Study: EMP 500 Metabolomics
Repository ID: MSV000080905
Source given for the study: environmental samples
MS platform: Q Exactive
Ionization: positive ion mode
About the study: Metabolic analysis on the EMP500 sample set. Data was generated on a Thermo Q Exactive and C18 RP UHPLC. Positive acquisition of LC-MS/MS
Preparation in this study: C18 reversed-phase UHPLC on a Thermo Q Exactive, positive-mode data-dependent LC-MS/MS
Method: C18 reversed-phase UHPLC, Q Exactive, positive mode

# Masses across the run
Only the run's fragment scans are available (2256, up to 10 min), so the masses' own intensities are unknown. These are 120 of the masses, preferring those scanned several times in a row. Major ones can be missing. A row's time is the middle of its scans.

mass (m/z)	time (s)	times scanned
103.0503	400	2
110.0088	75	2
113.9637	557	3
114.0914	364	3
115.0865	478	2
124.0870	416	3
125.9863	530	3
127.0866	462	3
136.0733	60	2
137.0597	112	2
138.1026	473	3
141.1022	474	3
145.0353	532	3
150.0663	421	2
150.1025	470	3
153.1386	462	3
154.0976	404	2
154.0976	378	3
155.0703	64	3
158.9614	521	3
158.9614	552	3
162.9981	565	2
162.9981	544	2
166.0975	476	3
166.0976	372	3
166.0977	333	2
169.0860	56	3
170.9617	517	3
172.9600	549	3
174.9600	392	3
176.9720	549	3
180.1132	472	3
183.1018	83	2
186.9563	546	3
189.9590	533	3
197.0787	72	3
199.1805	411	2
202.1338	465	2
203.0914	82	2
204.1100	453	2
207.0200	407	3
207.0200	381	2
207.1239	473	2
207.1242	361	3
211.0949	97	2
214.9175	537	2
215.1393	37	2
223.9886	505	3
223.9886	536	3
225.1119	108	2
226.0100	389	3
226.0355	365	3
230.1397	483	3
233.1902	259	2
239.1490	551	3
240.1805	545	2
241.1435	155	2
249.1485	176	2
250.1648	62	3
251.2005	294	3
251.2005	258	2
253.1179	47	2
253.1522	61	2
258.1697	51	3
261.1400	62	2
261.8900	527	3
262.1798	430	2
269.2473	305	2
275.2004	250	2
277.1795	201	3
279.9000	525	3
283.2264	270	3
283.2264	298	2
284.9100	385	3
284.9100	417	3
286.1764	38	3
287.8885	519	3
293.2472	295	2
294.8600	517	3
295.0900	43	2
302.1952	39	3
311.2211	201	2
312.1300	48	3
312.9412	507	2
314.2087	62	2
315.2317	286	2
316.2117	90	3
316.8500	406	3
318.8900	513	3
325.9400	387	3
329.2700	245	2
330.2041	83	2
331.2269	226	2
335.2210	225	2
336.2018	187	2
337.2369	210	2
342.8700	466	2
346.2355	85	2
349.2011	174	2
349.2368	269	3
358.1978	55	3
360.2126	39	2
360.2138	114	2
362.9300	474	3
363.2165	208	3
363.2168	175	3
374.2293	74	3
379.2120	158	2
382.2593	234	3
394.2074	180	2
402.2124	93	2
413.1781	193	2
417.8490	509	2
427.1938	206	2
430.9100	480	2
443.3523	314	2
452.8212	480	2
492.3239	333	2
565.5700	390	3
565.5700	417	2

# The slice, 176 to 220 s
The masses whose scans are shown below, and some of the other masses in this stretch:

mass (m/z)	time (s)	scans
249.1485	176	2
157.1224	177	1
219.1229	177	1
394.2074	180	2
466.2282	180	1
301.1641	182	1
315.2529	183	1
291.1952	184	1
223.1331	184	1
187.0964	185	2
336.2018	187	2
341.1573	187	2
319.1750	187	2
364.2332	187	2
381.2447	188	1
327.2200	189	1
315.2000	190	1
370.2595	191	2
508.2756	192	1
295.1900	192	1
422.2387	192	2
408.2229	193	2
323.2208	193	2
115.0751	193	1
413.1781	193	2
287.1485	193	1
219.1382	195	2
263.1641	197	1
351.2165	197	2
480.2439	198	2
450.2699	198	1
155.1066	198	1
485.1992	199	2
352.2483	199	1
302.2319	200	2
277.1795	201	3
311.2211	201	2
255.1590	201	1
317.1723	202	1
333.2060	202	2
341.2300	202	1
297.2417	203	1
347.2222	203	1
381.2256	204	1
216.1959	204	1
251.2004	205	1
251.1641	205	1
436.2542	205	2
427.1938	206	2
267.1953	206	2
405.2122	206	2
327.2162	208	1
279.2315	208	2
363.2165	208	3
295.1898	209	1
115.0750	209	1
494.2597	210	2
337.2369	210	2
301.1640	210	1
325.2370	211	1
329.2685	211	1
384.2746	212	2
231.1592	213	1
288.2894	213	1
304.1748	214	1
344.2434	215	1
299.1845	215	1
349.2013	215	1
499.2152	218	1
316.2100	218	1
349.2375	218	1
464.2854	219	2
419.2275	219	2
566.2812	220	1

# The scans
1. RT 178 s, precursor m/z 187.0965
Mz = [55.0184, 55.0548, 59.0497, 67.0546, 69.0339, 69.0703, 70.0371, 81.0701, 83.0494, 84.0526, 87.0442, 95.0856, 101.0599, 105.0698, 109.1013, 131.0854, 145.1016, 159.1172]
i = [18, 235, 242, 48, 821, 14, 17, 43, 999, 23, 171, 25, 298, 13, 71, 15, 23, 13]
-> Composition C9H15O4+; not identified further. (p = 1.00).
Assigned peaks:
55.0548 C4H7+
59.0497 C3H7O+
67.0546 C5H7+
69.0339 C4H5O+
81.0701 C6H9+
83.0494 C5H7O+
87.0442 C4H7O2+
101.0599 C5H9O2+ loss of C4H6O2
109.1013 C8H13+ loss of CH2O4

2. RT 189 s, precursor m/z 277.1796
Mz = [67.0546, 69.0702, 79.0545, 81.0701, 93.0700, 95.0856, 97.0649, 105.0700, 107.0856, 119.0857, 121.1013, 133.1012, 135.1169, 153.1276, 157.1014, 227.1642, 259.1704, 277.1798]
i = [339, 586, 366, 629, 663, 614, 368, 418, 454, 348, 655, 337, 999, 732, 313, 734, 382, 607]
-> Ion formula probably C15H26NaO3+. (p = 0.74).
Assigned peaks:
67.0546 C5H7+
69.0702 C5H9+
79.0545 C6H7+
81.0701 C6H9+
93.0700 C7H9+
95.0856 C7H11+
97.0649 C6H9O+
105.0700 C8H9+
107.0856 C8H11+
119.0857 C9H11+
121.1013 C9H13+
133.1012 C10H13+
135.1169 C10H15+
153.1276 C10H17O+
157.1014 C12H13+
227.1642 C13H23O3+ loss of C2H3Na
277.1798 C15H26NaO3+ precursor

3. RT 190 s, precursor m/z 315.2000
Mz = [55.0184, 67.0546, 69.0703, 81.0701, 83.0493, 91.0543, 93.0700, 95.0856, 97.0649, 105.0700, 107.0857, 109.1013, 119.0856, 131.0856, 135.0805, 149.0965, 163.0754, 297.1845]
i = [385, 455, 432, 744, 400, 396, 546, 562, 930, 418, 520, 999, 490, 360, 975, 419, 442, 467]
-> Small ions: 109.1013 C8H13+, 107.0857 C8H11+, 105.0700 C8H9+, 95.0856 C7H11+, 93.0700 C7H9+, 91.0543 C7H7+, 81.0701 C6H9+, 69.0703 C5H9+, 67.0546 C5H7+, 55.0184 C3H3O+.

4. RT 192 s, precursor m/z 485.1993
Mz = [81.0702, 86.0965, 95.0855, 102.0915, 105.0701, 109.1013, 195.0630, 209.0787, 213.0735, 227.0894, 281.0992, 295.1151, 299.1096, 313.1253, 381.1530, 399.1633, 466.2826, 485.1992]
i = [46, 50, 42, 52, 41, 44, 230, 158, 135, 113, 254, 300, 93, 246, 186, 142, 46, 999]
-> Small ions: 109.1013 C8H13+, 105.0701 C8H9+, 95.0855 C7H11+, 86.0965 C5H12N+, 81.0702 C6H9+.

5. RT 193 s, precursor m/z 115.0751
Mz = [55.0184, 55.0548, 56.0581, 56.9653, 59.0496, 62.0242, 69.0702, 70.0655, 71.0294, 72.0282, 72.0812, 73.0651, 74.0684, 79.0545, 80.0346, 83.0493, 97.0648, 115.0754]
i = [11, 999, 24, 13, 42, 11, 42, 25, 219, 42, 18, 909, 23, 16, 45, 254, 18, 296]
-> Likely formula C6H10O2 ([M+H]+, ion C6H11O2+). (p = 0.80).
Assigned peaks:
55.0548 C4H7+ loss of C2H4O2
59.0496 C3H7O+ loss of C3H4O
69.0702 C5H9+ loss of CH2O2
73.0651 C4H9O+ loss of C2H2O
83.0493 C5H7O+ loss of CH4O
115.0754 C6H11O2+ precursor

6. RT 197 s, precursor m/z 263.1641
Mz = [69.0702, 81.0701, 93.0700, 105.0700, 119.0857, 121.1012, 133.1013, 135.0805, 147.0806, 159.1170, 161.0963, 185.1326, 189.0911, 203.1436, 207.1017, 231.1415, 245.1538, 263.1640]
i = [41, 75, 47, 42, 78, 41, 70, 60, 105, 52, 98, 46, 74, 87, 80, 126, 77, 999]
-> Likely formula C16H22O3 ([M+H]+, ion C16H23O3+). (p = 0.84).
Assigned peaks:
69.0702 C5H9+
81.0701 C6H9+
93.0700 C7H9+
105.0700 C8H9+
119.0857 C9H11+
121.1012 C9H13+
133.1013 C10H13+
135.0805 C9H11O+
147.0806 C10H11O+
159.1170 C12H15+
161.0963 C11H13O+
185.1326 C14H17+ loss of C2H6O3
189.0911 C12H13O2+ loss of C4H10O
203.1436 C14H19O+ loss of C2H4O2
207.1017 C12H15O3+ loss of C4H8
245.1538 C16H21O2+ loss of H2O
263.1640 C16H23O3+ precursor

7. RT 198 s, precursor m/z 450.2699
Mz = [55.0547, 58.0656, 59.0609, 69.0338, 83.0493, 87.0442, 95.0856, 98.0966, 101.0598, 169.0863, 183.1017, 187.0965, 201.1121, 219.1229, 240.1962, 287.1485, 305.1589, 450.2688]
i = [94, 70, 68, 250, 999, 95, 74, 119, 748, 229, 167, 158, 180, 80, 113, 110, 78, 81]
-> Likely formula C21H36O9 ([M+NH4]+, ion C21H40NO9+). (p = 0.86).
Assigned peaks:
55.0547 C4H7+
69.0338 C4H5O+
83.0493 C5H7O+
87.0442 C4H7O2+
95.0856 C7H11+
101.0598 C5H9O2+
169.0863 C9H13O3+
183.1017 C10H15O3+
187.0965 C9H15O4+
201.1121 C10H17O4+
219.1229 C10H19O5+
240.1962 C14H26NO2+
287.1485 C14H23O6+
305.1589 C14H25O7+
450.2688 C21H40NO9+ precursor

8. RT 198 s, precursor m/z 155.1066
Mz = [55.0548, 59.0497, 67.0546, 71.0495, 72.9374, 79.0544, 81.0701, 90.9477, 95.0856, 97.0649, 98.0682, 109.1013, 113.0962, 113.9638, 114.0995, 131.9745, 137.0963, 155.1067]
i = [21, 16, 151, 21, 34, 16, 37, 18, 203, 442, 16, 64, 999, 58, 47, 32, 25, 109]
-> Likely formula C9H14O2 ([M+H]+, ion C9H15O2+). (p = 0.87).
Candidates for C9H14O2 [M+H]+, with the chance of each:
non-5-ene-2,4-dione, CCCC=CC(=O)CC(C)=O (8%)
4-methyloct-3-ene-2,7-dione, CC(=O)C=C(C)CCC(C)=O (8%)
3-ethylideneheptane-2,6-dione, CC=C(CCC(C)=O)C(C)=O (5%)
non-3-ene-2,7-dione, CCC(=O)CCC=CC(C)=O (3%)
not listed (76%)
Assigned peaks:
67.0546 C5H7+ loss of C4H8O2
95.0856 C7H11+ loss of C2H4O2
97.0649 C6H9O+ loss of C3H6O
109.1013 C8H13+ loss of CH2O2
113.0962 C7H13O+ loss of C2H2O
155.1067 C9H15O2+ precursor

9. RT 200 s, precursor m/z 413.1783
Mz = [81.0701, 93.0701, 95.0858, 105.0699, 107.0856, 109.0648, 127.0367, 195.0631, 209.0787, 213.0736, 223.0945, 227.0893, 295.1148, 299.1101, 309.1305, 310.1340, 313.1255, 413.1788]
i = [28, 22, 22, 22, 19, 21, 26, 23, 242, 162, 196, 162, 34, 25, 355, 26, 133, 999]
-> Likely formula C18H30O9 ([M+Na]+, ion C18H30NaO9+). (p = 0.87).
Assigned peaks:
81.0701 C6H9+
93.0701 C7H9+
95.0858 C7H11+
105.0699 C8H9+
107.0856 C8H11+
109.0648 C7H9O+
127.0367 C4H8NaO3+
195.0631 C8H12NaO4+
209.0787 C9H14NaO4+
213.0736 C8H14NaO5+
223.0945 C10H16NaO4+
227.0893 C9H16NaO5+
295.1148 C13H20NaO6+
299.1101 C12H20NaO7+
309.1305 C14H22NaO6+
313.1255 C13H22NaO7+
413.1788 C18H30NaO9+ precursor

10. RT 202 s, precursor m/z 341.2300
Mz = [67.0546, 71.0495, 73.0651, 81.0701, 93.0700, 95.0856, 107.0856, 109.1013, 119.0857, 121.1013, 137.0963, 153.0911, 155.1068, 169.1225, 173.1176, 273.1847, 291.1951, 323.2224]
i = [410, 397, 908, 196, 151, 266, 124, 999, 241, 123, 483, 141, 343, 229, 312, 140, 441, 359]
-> Likely formula C19H32O5 ([M+H]+, ion C19H33O5+). (p = 0.82).
Assigned peaks:
67.0546 C5H7+
71.0495 C4H7O+
73.0651 C4H9O+
81.0701 C6H9+
93.0700 C7H9+
95.0856 C7H11+
107.0856 C8H11+
109.1013 C8H13+
119.0857 C9H11+
121.1013 C9H13+
137.0963 C9H13O+
153.0911 C9H13O2+
155.1068 C9H15O2+
169.1225 C10H17O2+
173.1176 C9H17O3+
273.1847 C18H25O2+
291.1951 C18H27O3+
323.2224 C19H31O4+ loss of H2O

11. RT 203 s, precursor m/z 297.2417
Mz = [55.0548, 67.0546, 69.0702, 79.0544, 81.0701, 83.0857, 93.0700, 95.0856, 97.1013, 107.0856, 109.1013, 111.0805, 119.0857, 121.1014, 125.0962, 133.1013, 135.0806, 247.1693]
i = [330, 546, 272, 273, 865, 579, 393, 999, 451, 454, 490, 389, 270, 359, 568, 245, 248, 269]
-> Composition C18H33O3+; not identified further. (p = 0.98).
Assigned peaks:
55.0548 C4H7+
67.0546 C5H7+
69.0702 C5H9+
79.0544 C6H7+
81.0701 C6H9+
83.0857 C6H11+
93.0700 C7H9+
95.0856 C7H11+
97.1013 C7H13+
107.0856 C8H11+
109.1013 C8H13+
111.0805 C7H11O+
119.0857 C9H11+
121.1014 C9H13+
125.0962 C8H13O+
133.1013 C10H13+
135.0806 C9H11O+

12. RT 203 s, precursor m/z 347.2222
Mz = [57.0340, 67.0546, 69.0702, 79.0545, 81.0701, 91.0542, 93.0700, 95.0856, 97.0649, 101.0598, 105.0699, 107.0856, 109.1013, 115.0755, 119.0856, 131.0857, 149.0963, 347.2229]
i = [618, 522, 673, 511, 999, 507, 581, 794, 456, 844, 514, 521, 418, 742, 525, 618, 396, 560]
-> Composition C21H31O4+; not identified further. (p = 1.00).
Assigned peaks:
57.0340 C3H5O+
67.0546 C5H7+
69.0702 C5H9+
79.0545 C6H7+
81.0701 C6H9+
91.0542 C7H7+
93.0700 C7H9+
95.0856 C7H11+
97.0649 C6H9O+
101.0598 C5H9O2+
105.0699 C8H9+
107.0856 C8H11+
109.1013 C8H13+
115.0755 C6H11O2+
119.0856 C9H11+
131.0857 C10H11+
149.0963 C10H13O+
347.2229 C21H31O4+ precursor

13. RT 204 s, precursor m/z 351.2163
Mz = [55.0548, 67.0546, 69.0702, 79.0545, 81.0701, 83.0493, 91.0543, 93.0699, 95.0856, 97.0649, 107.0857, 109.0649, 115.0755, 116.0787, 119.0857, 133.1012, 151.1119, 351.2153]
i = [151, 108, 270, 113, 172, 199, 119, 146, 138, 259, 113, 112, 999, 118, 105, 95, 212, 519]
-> Composition C20H31O5+; not identified further. (p = 1.00).
Assigned peaks:
55.0548 C4H7+
67.0546 C5H7+
69.0702 C5H9+
79.0545 C6H7+
81.0701 C6H9+
83.0493 C5H7O+
91.0543 C7H7+
93.0699 C7H9+
95.0856 C7H11+
97.0649 C6H9O+
107.0857 C8H11+
109.0649 C7H9O+
115.0755 C6H11O2+
119.0857 C9H11+
133.1012 C10H13+
151.1119 C10H15O+
351.2153 C20H31O5+ precursor

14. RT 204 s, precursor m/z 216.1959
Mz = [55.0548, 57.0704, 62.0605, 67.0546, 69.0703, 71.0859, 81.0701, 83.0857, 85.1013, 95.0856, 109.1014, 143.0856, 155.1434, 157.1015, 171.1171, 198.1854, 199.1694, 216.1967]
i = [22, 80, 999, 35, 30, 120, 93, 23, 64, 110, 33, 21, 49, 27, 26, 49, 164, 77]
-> [M+H]+ of C12H25NO2; best candidate, uncertain: NAE 10:0, CCCCCCCCCC(=O)NCCO. (p = 0.65). Likely class: Organonitrogen compounds.
Candidates for C12H25NO2 [M+H]+, with the chance of each:
NAE 10:0, CCCCCCCCCC(=O)NCCO (65%)
1-(2-hydroxyethylamino)dec-1-en-2-ol, CCCCCCCCC(O)=CNCCO (3%)
not listed (32%)
Assigned peaks:
57.0704 C4H9+
62.0605 C2H8NO+
71.0859 C5H11+
81.0701 C6H9+
85.1013 C6H13+
95.0856 C7H11+
155.1434 C10H19O+ loss of C2H7NO
198.1854 C12H24NO+ loss of H2O
199.1694 C12H23O2+ loss of NH3
216.1967 C12H26NO2+ precursor

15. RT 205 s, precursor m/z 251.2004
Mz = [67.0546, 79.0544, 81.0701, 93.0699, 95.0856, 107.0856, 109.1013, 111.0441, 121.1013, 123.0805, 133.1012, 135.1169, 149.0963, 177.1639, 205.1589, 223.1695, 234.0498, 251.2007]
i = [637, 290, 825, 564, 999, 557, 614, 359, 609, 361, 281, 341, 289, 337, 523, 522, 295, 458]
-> Tentatively the lipid FA 15:3 methyl ester (C16H26O2, [M+H]+). (p = 0.57).
Assigned peaks:
67.0546 C5H7+
79.0544 C6H7+
81.0701 C6H9+
93.0699 C7H9+
95.0856 C7H11+
107.0856 C8H11+
109.1013 C8H13+
111.0441 C6H7O2+
121.1013 C9H13+
123.0805 C8H11O+
133.1012 C10H13+
135.1169 C10H15+
149.0963 C10H13O+
177.1639 C13H21+ loss of C3H6O2
205.1589 C14H21O+ loss of C2H6O
223.1695 C14H23O2+ loss of C2H4
251.2007 C16H27O2+ precursor

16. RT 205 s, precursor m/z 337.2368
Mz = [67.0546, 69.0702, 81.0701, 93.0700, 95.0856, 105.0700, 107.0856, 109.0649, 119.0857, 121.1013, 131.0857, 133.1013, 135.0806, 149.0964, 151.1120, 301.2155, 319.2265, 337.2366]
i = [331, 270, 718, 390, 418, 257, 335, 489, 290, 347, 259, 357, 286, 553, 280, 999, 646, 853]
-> Likely formula C20H32O4 ([M+H]+, ion C20H33O4+). (p = 0.72).
Candidates for C20H32O4 [M+H]+, with the chance of each:
PGB1, CCCCCC(O)C=CC1=C(CCCCCCC(=O)O)C(=O)CC1 (16%)
not listed (84%)
Assigned peaks:
67.0546 C5H7+
69.0702 C5H9+
81.0701 C6H9+
93.0700 C7H9+
95.0856 C7H11+
105.0700 C8H9+
107.0856 C8H11+
109.0649 C7H9O+
119.0857 C9H11+
121.1013 C9H13+
131.0857 C10H11+
133.1013 C10H13+
135.0806 C9H11O+
149.0964 C10H13O+
151.1120 C10H15O+
301.2155 C20H29O2+ loss of 2 H2O
319.2265 C20H31O3+ loss of H2O
337.2366 C20H33O4+ precursor

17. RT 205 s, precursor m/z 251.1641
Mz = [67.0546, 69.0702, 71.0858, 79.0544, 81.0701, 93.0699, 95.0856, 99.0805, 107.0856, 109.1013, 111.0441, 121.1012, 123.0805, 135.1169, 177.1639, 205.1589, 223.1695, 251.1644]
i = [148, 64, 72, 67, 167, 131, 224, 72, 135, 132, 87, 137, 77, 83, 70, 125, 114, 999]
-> The ion is best explained as C15H23O3+.
Assigned peaks:
67.0546 C5H7+
69.0702 C5H9+
71.0858 C5H11+
79.0544 C6H7+
81.0701 C6H9+
93.0699 C7H9+
95.0856 C7H11+
99.0805 C6H11O+
107.0856 C8H11+
109.1013 C8H13+
111.0441 C6H7O2+
121.1012 C9H13+
123.0805 C8H11O+
135.1169 C10H15+
177.1639 C13H21+ loss of C2H2O3
205.1589 C14H21O+ loss of CH2O2
223.1695 C14H23O2+ loss of CO
251.1644 C15H23O3+ precursor

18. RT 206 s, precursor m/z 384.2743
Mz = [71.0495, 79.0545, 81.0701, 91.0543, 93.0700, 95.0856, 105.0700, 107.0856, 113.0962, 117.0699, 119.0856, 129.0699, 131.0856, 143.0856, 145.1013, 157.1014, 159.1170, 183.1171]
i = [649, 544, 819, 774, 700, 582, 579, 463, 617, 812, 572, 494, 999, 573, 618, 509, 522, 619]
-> Composition C21H38NO5+; not identified further. (p = 0.99).
Assigned peaks:
71.0495 C4H7O+
79.0545 C6H7+
81.0701 C6H9+
91.0543 C7H7+
93.0700 C7H9+
95.0856 C7H11+
105.0700 C8H9+
107.0856 C8H11+
113.0962 C7H13O+
117.0699 C9H9+
119.0856 C9H11+
129.0699 C10H9+
131.0856 C10H11+
143.0856 C11H11+
145.1013 C11H13+
157.1014 C12H13+
159.1170 C12H15+
183.1171 C14H15+

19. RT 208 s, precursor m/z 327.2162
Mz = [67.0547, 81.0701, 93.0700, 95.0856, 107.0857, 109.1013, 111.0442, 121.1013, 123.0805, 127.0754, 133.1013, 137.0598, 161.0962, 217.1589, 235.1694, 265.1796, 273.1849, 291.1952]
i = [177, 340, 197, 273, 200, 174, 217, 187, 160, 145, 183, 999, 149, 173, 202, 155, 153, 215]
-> Ion formula probably C18H31O5+. (p = 0.57).
Assigned peaks:
67.0547 C5H7+
81.0701 C6H9+
93.0700 C7H9+
95.0856 C7H11+
107.0857 C8H11+
109.1013 C8H13+
111.0442 C6H7O2+
121.1013 C9H13+
123.0805 C8H11O+
127.0754 C7H11O2+
133.1013 C10H13+
137.0598 C8H9O2+
161.0962 C11H13O+
217.1589 C15H21O+
235.1694 C15H23O2+ loss of C3H8O3
265.1796 C16H25O3+ loss of C2H6O2
273.1849 C18H25O2+ loss of 3 H2O
291.1952 C18H27O3+ loss of 2 H2O

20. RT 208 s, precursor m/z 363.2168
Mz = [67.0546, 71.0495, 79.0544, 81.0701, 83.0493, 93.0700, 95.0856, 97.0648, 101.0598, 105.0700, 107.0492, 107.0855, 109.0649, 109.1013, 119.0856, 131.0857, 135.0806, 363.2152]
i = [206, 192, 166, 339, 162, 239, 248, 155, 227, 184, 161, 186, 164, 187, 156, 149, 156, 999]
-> Ion formula probably C19H32NaO5+. (p = 0.54).
Assigned peaks:
67.0546 C5H7+
71.0495 C4H7O+
79.0544 C6H7+
81.0701 C6H9+
83.0493 C5H7O+
93.0700 C7H9+
95.0856 C7H11+
97.0648 C6H9O+
101.0598 C5H9O2+
105.0700 C8H9+
107.0492 C7H7O+
107.0855 C8H11+
109.0649 C7H9O+
109.1013 C8H13+
119.0856 C9H11+
131.0857 C10H11+
135.0806 C9H11O+
363.2152 C19H32NaO5+ precursor

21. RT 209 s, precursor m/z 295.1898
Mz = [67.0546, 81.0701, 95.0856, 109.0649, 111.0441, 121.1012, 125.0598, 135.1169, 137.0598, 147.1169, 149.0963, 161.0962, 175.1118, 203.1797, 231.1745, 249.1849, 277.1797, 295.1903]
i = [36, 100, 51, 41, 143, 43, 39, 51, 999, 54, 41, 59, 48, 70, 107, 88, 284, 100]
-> Likely formula C17H26O4 ([M+H]+, ion C17H27O4+). (p = 0.84).
Assigned peaks:
81.0701 C6H9+
95.0856 C7H11+
109.0649 C7H9O+
111.0441 C6H7O2+
121.1012 C9H13+
135.1169 C10H15+
137.0598 C8H9O2+
147.1169 C11H15+
149.0963 C10H13O+
161.0962 C11H13O+
175.1118 C12H15O+
203.1797 C15H23+ loss of C2H4O4
231.1745 C16H23O+ loss of CH2O2 + H2O
249.1849 C16H25O2+ loss of CH2O2
277.1797 C17H25O3+ loss of H2O
295.1903 C17H27O4+ precursor

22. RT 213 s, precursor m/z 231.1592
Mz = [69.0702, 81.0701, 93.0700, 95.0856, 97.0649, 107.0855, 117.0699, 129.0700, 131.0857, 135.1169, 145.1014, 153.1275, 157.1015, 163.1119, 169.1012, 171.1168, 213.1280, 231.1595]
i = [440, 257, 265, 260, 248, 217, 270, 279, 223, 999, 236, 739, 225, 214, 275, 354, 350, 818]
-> [M+H]+ of C12H22O4; a weak lead is 11-methoxy-11-oxoundecanoic acid, COC(=O)CCCCCCCCCC(=O)O or something close to it. (p = 0.51).
Candidates for C12H22O4 [M+H]+, with the chance of each:
11-methoxy-11-oxoundecanoic acid, COC(=O)CCCCCCCCCC(=O)O (21%)
Dodecanedioic acid, O=C(O)CCCCCCCCCCC(=O)O (13%)
not listed (66%)
Assigned peaks:
69.0702 C5H9+
81.0701 C6H9+
93.0700 C7H9+
95.0856 C7H11+
97.0649 C6H9O+
107.0855 C8H11+
117.0699 C9H9+
129.0700 C10H9+
131.0857 C10H11+
135.1169 C10H15+
145.1014 C11H13+
153.1275 C10H17O+ loss of C2H6O3
163.1119 C11H15O+
231.1595 C12H23O4+ precursor

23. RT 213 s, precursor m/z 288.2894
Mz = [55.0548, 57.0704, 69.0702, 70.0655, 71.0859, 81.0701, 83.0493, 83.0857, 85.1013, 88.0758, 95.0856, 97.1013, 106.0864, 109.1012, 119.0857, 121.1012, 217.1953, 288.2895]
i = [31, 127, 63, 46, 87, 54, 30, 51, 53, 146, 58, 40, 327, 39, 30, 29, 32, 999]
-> Ion formula probably C17H38NO2+. (p = 0.86).
Assigned peaks:
55.0548 C4H7+
57.0704 C4H9+
69.0702 C5H9+
70.0655 C4H8N+
71.0859 C5H11+
81.0701 C6H9+
83.0493 C5H7O+
83.0857 C6H11+
85.1013 C6H13+
88.0758 C4H10NO+
95.0856 C7H11+
97.1013 C7H13+
106.0864 C4H12NO2+
109.1012 C8H13+
121.1012 C9H13+
288.2895 C17H38NO2+ precursor

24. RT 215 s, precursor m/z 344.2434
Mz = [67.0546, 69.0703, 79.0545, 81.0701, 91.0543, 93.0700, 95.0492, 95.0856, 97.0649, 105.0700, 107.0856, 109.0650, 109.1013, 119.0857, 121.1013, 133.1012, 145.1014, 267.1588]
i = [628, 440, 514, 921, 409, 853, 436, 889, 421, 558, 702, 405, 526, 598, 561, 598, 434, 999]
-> Ion formula probably C18H34NO5+. (p = 0.76).
Assigned peaks:
67.0546 C5H7+
69.0703 C5H9+
79.0545 C6H7+
81.0701 C6H9+
91.0543 C7H7+
93.0700 C7H9+
95.0492 C6H7O+
95.0856 C7H11+
97.0649 C6H9O+
105.0700 C8H9+
107.0856 C8H11+
109.0650 C7H9O+
109.1013 C8H13+
119.0857 C9H11+
121.1013 C9H13+
133.1012 C10H13+
145.1014 C11H13+
267.1588 C15H23O4+

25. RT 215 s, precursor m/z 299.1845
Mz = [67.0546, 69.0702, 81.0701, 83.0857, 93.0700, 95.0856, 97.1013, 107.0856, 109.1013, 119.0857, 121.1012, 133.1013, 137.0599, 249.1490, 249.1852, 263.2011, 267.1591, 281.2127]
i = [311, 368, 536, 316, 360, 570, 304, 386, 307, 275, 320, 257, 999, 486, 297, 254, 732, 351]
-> Likely formula C16H26O5 ([M+H]+, ion C16H27O5+). (p = 0.81).
Assigned peaks:
67.0546 C5H7+
69.0702 C5H9+
81.0701 C6H9+
83.0857 C6H11+
93.0700 C7H9+
95.0856 C7H11+
97.1013 C7H13+
107.0856 C8H11+
109.1013 C8H13+
119.0857 C9H11+
121.1012 C9H13+
133.1013 C10H13+
137.0599 C8H9O2+
249.1490 C15H21O3+
267.1591 C15H23O4+ loss of CH4O

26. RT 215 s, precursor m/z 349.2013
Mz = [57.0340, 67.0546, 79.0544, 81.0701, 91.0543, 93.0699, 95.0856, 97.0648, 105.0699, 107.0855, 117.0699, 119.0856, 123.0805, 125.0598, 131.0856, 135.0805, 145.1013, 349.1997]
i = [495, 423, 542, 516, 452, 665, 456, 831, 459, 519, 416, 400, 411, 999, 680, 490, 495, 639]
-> Composition C20H29O5+; not identified further. (p = 1.00).
Assigned peaks:
57.0340 C3H5O+
67.0546 C5H7+
79.0544 C6H7+
81.0701 C6H9+
91.0543 C7H7+
93.0699 C7H9+
95.0856 C7H11+
97.0648 C6H9O+
105.0699 C8H9+
107.0855 C8H11+
117.0699 C9H9+
119.0856 C9H11+
123.0805 C8H11O+
125.0598 C7H9O2+
131.0856 C10H11+
135.0805 C9H11O+
145.1013 C11H13+
349.1997 C20H29O5+ precursor

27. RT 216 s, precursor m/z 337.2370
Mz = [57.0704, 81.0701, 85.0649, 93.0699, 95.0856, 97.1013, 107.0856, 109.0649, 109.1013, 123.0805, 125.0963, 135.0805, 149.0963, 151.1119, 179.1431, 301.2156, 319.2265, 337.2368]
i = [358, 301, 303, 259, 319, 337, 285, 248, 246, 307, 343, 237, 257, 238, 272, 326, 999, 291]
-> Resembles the [M+H-2H2O]+ spectrum of FA 18:2;O3 (m/z 293.2111); the precursor differs by +C2H4O. 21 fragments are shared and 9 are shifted. That gives C20H33O4+. The formula is firmer than the structure.
Assigned peaks:
81.0701 C6H9+
93.0699 C7H9+
95.0856 C7H11+
97.1013 C7H13+
107.0856 C8H11+
109.0649 C7H9O+
109.1013 C8H13+
123.0805 C8H11O+
125.0963 C8H13O+
135.0805 C9H11O+
149.0963 C10H13O+
151.1119 C10H15O+
179.1431 C12H19O+
301.2156 C20H29O2+ loss of 2 H2O
319.2265 C20H31O3+ loss of H2O
337.2368 C20H33O4+ precursor

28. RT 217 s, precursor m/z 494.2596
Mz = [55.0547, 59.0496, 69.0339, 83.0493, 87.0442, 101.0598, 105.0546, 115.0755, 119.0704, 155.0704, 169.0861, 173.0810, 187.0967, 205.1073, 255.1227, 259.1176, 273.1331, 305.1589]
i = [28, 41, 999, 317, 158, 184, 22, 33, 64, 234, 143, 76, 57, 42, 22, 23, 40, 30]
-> Likely formula C22H36O11 ([M+NH4]+, ion C22H40NO11+). (p = 0.99). Likely class: Carboxylic acids and derivatives.
Assigned peaks:
59.0496 C3H7O+
69.0339 C4H5O+
83.0493 C5H7O+
87.0442 C4H7O2+
101.0598 C5H9O2+
119.0704 C5H11O3+
155.0704 C8H11O3+
169.0861 C9H13O3+
173.0810 C8H13O4+
187.0967 C9H15O4+
205.1073 C9H17O5+
273.1331 C13H21O6+

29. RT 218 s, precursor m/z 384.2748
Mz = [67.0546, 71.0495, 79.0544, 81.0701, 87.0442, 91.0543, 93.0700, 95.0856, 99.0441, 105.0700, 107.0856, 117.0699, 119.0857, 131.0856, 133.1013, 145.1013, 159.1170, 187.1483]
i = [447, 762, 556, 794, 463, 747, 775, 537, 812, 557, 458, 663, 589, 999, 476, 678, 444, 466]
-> Likely formula C21H34O5 ([M+NH4]+, ion C21H38NO5+). (p = 0.87).
Assigned peaks:
67.0546 C5H7+
71.0495 C4H7O+
79.0544 C6H7+
81.0701 C6H9+
87.0442 C4H7O2+
91.0543 C7H7+
93.0700 C7H9+
95.0856 C7H11+
99.0441 C5H7O2+
105.0700 C8H9+
107.0856 C8H11+
117.0699 C9H9+
119.0857 C9H11+
131.0856 C10H11+
133.1013 C10H13+
145.1013 C11H13+
159.1170 C12H15+
187.1483 C14H19+

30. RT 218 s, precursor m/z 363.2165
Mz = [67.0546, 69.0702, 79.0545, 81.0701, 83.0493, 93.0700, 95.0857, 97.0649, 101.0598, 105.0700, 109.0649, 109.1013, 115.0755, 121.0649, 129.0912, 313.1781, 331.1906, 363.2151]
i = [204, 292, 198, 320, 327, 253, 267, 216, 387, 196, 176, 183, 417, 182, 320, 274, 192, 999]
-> Composition C21H31O5+; not identified further. (p = 1.00).
Candidates for C21H30O5 [M+H]+, with the chance of each:
Hydrocortisone, CC12CCC(=O)C=C1CCC1C2C(O)CC2(C)C1CCC2(O)C(=O)CO (11%)
not listed (89%)
Assigned peaks:
67.0546 C5H7+
69.0702 C5H9+
79.0545 C6H7+
81.0701 C6H9+
83.0493 C5H7O+
93.0700 C7H9+
95.0857 C7H11+
97.0649 C6H9O+
101.0598 C5H9O2+
105.0700 C8H9+
109.0649 C7H9O+
109.1013 C8H13+
115.0755 C6H11O2+
121.0649 C8H9O+
129.0912 C7H13O2+
331.1906 C20H27O4+ loss of CH4O
363.2151 C21H31O5+ precursor

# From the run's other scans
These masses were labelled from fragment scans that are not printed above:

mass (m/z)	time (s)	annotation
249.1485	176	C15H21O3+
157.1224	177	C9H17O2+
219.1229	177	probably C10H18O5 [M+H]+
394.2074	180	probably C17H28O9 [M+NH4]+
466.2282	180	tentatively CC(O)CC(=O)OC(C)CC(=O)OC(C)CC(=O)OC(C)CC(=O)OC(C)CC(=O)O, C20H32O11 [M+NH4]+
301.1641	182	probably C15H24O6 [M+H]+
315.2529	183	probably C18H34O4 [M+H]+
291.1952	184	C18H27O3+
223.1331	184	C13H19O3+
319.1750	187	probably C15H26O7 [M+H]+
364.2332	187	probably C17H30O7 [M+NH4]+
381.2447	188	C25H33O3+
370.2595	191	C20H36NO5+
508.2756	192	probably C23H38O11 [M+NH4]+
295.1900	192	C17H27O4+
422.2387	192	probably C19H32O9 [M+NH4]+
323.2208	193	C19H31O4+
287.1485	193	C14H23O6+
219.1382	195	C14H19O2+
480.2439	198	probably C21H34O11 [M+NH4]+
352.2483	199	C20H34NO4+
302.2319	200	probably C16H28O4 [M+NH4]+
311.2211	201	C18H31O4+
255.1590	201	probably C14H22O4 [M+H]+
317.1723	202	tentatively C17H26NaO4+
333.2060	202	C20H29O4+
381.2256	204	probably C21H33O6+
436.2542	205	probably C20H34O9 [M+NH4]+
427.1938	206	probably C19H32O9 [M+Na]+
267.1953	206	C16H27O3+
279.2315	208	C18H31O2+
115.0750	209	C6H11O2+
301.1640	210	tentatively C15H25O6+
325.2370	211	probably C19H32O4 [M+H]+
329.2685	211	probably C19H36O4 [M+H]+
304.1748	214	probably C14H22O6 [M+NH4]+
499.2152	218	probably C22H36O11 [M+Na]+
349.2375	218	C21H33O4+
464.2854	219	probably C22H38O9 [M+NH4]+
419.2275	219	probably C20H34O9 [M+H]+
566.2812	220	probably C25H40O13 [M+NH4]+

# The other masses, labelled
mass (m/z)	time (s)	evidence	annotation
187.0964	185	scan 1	C9H15O4+
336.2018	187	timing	probably [M+NH4]+ of the molecule that gives 319.1750 (C15H26O7)
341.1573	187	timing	probably [M+Na]+ of the molecule that gives 319.1750 (C15H26O7)
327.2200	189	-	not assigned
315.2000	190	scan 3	not assigned
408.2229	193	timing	probably [M+NH4]+ of the molecule that gives 413.1781 (C18H30O9)
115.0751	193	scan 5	probably C6H10O2 [M+H]+
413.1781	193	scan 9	probably C18H30O9 [M+Na]+
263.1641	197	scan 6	probably C16H22O3 [M+H]+
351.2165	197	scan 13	C20H31O5+
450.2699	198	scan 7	probably C21H36O9 [M+NH4]+
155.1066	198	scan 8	probably C9H14O2 [M+H]+
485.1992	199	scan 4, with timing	probably [M+Na]+ of the molecule that gives 480.2439 (C21H34O11)
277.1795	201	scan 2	tentatively C15H26NaO3+
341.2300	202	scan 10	probably C19H32O5 [M+H]+
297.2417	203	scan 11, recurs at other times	C18H33O3+ (perhaps background, or a peak's tail)
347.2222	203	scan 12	C21H31O4+
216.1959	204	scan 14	tentatively NAE 10:0, C12H25NO2 [M+H]+
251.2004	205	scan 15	tentatively FA 15:3 methyl ester, C16H26O2 [M+H]+
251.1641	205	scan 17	C15H23O3+
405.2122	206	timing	probably [M+H]+ of the molecule that gives 427.1938 (C19H32O9)
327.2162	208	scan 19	tentatively C18H31O5+
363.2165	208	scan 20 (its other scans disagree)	tentatively C19H32NaO5+
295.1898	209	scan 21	probably C17H26O4 [M+H]+
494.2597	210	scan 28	probably C22H36O11 [M+NH4]+
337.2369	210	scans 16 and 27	probably C20H32O4 [M+H]+
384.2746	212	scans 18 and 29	probably C21H34O5 [M+NH4]+
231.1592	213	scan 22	tentatively 11-methoxy-11-oxoundecanoic acid or an isomer, C12H22O4 [M+H]+
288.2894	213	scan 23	tentatively C17H38NO2+
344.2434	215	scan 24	tentatively C18H34NO5+
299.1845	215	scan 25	probably C16H26O5 [M+H]+
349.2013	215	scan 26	C20H29O5+
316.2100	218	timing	probably [M+NH4]+ of the molecule that gives 299.1845 (C16H26O5)

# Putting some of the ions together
- At 187 s, 3 masses probably come from one molecule, C15H26O7: 319.1750 [M+H]+, 341.1573 [M+Na]+ and 336.2018 [M+NH4]+.
- At 193 s, 2 masses probably come from one molecule, C18H30O9: 413.1781 [M+Na]+ and 408.2229 [M+NH4]+.
- At 198 s, 2 masses probably come from one molecule, C21H34O11: 480.2439 [M+NH4]+ and 485.1992 [M+Na]+.
- At 206 s, 2 masses probably come from one molecule, C19H32O9: 427.1938 [M+Na]+ and 405.2122 [M+H]+.
- At 215 s, 2 masses probably come from one molecule, C16H26O5: 299.1845 [M+H]+ and 316.2100 [M+NH4]+.